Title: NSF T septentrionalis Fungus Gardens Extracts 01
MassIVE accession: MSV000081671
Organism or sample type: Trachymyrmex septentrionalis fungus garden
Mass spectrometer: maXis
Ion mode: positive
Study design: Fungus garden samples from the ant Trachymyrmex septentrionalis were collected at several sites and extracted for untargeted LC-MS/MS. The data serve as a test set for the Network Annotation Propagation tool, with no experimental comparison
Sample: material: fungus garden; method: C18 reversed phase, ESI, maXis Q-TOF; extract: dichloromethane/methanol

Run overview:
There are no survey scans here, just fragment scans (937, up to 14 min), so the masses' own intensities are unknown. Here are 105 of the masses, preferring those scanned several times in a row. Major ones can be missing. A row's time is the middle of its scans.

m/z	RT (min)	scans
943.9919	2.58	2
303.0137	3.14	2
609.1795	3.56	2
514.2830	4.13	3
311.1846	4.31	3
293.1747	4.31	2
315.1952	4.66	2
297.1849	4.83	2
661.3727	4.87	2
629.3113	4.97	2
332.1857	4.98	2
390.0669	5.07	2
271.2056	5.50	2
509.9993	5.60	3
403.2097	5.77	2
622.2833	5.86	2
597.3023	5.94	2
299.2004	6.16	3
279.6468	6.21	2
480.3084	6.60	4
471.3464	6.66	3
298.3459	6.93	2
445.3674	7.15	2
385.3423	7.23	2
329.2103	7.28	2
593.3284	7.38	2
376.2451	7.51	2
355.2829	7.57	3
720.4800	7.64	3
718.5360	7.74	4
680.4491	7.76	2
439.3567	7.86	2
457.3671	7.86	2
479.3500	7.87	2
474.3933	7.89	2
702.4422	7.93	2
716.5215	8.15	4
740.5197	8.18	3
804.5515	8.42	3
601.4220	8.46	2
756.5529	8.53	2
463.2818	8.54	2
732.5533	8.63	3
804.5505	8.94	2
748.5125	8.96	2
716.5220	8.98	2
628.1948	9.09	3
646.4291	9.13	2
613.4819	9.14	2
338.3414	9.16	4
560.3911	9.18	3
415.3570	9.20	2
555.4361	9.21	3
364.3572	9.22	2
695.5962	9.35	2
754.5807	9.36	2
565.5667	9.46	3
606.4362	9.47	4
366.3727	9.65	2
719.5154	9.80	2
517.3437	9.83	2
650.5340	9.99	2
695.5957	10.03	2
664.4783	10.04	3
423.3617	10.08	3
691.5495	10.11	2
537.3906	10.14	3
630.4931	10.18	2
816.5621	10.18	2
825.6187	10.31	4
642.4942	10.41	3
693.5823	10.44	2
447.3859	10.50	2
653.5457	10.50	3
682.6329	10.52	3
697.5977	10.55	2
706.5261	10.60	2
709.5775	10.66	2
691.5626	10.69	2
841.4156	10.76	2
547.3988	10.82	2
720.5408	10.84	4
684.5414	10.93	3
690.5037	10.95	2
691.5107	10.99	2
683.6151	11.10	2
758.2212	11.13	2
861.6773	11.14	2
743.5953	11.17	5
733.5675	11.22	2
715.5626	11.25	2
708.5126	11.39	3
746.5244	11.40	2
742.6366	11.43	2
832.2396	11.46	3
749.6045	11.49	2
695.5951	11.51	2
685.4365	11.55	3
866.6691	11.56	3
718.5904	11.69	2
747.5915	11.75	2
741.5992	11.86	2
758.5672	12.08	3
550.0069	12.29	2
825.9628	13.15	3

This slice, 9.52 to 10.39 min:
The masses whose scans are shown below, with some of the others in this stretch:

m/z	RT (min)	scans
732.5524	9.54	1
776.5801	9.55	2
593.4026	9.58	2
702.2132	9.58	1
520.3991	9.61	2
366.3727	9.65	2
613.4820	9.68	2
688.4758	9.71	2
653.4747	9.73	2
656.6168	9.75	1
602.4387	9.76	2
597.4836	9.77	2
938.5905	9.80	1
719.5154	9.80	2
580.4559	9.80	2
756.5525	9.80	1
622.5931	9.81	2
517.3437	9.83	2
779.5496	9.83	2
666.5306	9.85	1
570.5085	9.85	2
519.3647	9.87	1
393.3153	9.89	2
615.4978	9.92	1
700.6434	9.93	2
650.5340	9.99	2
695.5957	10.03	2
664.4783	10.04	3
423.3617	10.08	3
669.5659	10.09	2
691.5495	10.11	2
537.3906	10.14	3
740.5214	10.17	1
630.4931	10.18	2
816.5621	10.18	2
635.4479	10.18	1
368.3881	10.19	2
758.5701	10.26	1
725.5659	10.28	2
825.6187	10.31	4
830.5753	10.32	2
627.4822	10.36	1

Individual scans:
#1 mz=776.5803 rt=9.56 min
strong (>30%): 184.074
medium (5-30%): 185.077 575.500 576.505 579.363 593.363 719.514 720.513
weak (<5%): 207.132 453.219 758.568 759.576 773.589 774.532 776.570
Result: Tentative composition C42H83NO9P+.

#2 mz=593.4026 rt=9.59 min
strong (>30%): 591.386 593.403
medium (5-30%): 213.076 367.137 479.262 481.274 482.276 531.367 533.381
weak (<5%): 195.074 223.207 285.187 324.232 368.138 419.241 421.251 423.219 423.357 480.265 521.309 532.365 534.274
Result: Tentative composition C32H58NaO8+. This scan alone may not settle the call.

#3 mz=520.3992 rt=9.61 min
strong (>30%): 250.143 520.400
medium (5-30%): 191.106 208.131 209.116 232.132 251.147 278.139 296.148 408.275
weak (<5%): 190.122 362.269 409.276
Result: Tentative composition C31H54NO5+. This scan alone may not settle the call.
Peak assignments: 190.122: C12H16NO+ | 191.106: C12H15O2+ | 209.116: C12H17O3+ | 250.143: C14H20NO3+ | 278.139: C15H20NO4+ | 296.148: C15H22NO5+ | 362.269: C22H36NO3+ | 408.275: C23H38NO5+ | 520.400: precursor

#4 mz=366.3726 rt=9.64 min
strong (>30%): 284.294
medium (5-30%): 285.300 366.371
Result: [M+H]+ of C24H47NO; a weak lead is N-cyclohexyloctadecanamide, CCCCCCCCCCCCCCCCCC(=O)NC1CCCCC1 or something close to it.
Peak assignments: 284.294: C18H38NO+ | 366.371: precursor

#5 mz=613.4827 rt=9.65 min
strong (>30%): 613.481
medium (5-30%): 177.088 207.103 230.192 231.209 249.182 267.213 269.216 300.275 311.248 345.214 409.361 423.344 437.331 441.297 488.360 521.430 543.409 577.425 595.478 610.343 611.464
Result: Tentative composition C39H65O5+. This scan alone may not settle the call.

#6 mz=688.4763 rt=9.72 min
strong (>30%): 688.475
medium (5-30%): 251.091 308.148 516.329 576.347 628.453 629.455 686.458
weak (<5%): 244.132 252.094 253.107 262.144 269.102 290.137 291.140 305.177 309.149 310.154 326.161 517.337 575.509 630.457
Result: Tentative composition C38H67NNaO8+. This scan alone may not settle the call.
Peak assignments: 244.132: C13H19NNaO2+ | 251.091: C13H15O5+ | 253.107: C13H17O5+ | 262.144: C15H20NO3+ | 269.102: C13H17O6+ | 290.137: C14H21NNaO4+ | 291.140: C11H24NaO7+ | 308.148: C16H22NO5+ | 516.329: C28H47NNaO6+ | 517.337: C28H48NNaO6+• | 628.453: C36H63NNaO6+ | 688.475: precursor

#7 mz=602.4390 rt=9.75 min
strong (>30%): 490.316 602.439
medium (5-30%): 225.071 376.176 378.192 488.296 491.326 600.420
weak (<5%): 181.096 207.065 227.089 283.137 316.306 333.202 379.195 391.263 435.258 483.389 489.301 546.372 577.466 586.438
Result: Tentative composition C34H61NNaO6+.
Peak assignments: 207.065: C11H11O4+ | 227.089: C9H16NaO5+ | 488.296: C26H43NNaO6+ | 490.316: C26H45NNaO6+ | 602.439: precursor

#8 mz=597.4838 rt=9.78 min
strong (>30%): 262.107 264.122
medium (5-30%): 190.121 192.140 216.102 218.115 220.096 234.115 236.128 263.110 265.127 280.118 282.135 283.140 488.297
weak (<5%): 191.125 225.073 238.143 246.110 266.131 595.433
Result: Tentative composition C34H65N2O6+. Another ion of the same compound would help confirm this.
Peak assignments: 216.102: C13H14NO2+ | 220.096: C12H14NO3+ | 236.128: C13H18NO3+ | 262.107: C14H16NO4+ | 264.122: C14H18NO4+ | 280.118: C14H18NO5+

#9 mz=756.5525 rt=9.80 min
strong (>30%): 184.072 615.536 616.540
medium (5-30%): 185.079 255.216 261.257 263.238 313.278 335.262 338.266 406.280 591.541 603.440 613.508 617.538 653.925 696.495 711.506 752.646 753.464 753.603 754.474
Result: The ion is C42H79NO8P+. Likely class: Glycerophospholipids.
Peak assignments: 184.072: C5H15NO4P+ | 261.257: C19H33+ | 263.238: C18H31O+ | 603.440: C33H64O7P+ | 615.536: C40H71O4+ | 696.495: C39H71NO7P+

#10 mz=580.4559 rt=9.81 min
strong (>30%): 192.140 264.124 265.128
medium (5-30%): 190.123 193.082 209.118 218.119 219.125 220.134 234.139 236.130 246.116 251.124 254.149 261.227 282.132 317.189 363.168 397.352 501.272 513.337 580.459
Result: Tentative composition C34H62NO6+. Another ion of the same compound would help confirm this.

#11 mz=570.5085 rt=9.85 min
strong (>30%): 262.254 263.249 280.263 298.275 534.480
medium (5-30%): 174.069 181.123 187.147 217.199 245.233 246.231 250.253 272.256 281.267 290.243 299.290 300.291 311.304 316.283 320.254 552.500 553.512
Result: Tentatively the lipid Cer 34:1;O4 (C34H67NO5, [M+H]+).
Peak assignments: 181.123: C11H17O2+ | 250.253: C17H32N+ | 262.254: C18H32N+ | 280.263: C18H34NO+ | 298.275: C18H36NO2+ | 316.283: C18H38NO3+ | 552.500: C34H66NO4+

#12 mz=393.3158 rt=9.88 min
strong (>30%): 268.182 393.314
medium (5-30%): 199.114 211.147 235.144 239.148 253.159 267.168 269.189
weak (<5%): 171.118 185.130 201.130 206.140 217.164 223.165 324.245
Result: Ion C28H41O+, likely [M+H]+ of C28H40O; structure open. This scan alone may not settle the call.
Peak assignments: 211.147: C16H19+ | 253.159: C18H21O+ | 268.182: C19H24O+• | 269.189: C19H25O+ | 393.314: precursor
Ranked candidates for C28H40O [M+H]+: Ergosta-4,6,8(14),22-tetraen-3-one, CC(C)C(C)C=CC(C)C1CCC2=C3C=CC4=CC(=O)CCC4(C)C3CCC21C, p=22% | C=C(C=CC(C)C1CCC2C3=CC=C4CCCCC4(C)C3CCC21C)C(C)C=O, p=5% | CC(C)C(C)C=CC(C)C1C=CC2C3=C(CCC21C)C1(C)CCC(=O)CC1=CC3 (in silico), p=3% | something else, p=70%

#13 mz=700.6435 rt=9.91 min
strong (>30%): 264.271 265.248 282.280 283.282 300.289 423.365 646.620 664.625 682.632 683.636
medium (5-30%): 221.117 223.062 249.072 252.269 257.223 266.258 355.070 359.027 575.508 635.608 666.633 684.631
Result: The ion is C42H86NO6+.

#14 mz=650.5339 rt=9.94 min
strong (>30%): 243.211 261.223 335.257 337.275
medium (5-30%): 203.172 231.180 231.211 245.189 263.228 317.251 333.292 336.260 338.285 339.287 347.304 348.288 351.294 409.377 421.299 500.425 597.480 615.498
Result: The ion is C39H72NO6+.
Peak assignments: 231.211: C17H27+ | 243.211: C18H27+ | 245.189: C17H25O+ | 335.257: C21H35O3+ | 337.275: C21H37O3+ | 338.285: C24H36N+ | 348.288: C22H38NO2+ | 615.498: C39H67O5+

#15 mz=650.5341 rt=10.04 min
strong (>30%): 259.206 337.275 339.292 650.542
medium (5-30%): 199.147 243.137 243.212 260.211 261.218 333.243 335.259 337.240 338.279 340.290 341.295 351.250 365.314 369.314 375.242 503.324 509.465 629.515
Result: The ion is C39H72NO6+. This scan alone may not settle the call.

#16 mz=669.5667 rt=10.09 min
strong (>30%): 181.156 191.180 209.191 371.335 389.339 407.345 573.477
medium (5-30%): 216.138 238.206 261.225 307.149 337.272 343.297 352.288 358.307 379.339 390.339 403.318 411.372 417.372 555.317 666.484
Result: Tentative composition C40H77O7+. This scan alone may not settle the call. Much of the strong signal is not assigned to this ion.

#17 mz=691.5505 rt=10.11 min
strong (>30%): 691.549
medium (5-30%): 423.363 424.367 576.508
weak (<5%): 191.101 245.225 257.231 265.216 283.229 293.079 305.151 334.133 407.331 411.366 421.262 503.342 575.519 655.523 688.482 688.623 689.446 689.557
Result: Tentative composition C40H76NaO7+. Another ion of the same compound would help confirm this.

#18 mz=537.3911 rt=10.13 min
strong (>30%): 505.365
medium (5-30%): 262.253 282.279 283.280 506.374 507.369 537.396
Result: Tentative composition C33H54NaO4+.
Peak assignments: 505.365: C32H50NaO3+ | 506.374: C32H51NaO3+• | 537.396: precursor

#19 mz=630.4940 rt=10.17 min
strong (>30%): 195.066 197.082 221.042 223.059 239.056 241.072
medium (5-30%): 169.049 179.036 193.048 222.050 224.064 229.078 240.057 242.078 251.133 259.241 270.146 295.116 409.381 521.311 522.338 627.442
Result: Tentative composition C35H68NO8+. This scan alone may not settle the call.

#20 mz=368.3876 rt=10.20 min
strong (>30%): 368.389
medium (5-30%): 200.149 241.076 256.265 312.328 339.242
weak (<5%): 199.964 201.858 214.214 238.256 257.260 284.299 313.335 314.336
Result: The ion is C24H50NO+. This scan alone may not settle the call.

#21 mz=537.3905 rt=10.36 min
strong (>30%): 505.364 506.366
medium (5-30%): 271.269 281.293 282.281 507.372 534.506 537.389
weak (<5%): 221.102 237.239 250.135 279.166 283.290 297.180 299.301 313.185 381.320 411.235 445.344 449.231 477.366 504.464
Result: Tentative composition C33H54NaO4+.
Peak assignments: 505.364: C32H50NaO3+ | 537.389: precursor

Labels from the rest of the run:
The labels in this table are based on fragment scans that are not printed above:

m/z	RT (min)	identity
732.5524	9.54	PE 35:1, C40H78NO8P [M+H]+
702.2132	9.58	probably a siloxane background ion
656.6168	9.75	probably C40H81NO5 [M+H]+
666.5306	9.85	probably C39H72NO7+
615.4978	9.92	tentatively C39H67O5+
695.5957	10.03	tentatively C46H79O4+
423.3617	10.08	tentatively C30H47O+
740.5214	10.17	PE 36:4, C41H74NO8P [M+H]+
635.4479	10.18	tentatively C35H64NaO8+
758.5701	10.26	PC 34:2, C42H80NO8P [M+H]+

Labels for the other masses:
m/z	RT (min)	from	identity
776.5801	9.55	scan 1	tentatively C42H83NO9P+
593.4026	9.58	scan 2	tentatively C32H58NaO8+
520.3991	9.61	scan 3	tentatively C31H54NO5+
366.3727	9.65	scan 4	tentatively N-cyclohexyloctadecanamide or an isomer, C24H47NO [M+H]+, usually a lab contaminant
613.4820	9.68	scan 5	tentatively C39H65O5+
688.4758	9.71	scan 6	tentatively C38H67NNaO8+
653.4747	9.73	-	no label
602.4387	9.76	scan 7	tentatively C34H61NNaO6+
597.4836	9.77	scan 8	tentatively C34H65N2O6+
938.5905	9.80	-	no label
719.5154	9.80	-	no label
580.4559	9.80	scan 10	tentatively C34H62NO6+
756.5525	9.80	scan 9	C42H79NO8P+
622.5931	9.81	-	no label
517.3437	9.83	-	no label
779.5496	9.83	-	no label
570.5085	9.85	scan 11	tentatively Cer 34:1;O4, C34H67NO5 [M+H]+
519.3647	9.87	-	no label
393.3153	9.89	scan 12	probably C28H40O [M+H]+
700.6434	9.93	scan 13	probably C42H86NO6+
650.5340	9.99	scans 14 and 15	C39H72NO6+
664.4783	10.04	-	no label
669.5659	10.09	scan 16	tentatively C40H77O7+ (the spectrum may be mixed)
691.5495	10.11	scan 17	tentatively C40H76NaO7+
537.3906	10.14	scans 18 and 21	tentatively C33H54NaO4+
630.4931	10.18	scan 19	tentatively C35H68NO8+
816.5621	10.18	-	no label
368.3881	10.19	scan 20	probably C24H50NO+
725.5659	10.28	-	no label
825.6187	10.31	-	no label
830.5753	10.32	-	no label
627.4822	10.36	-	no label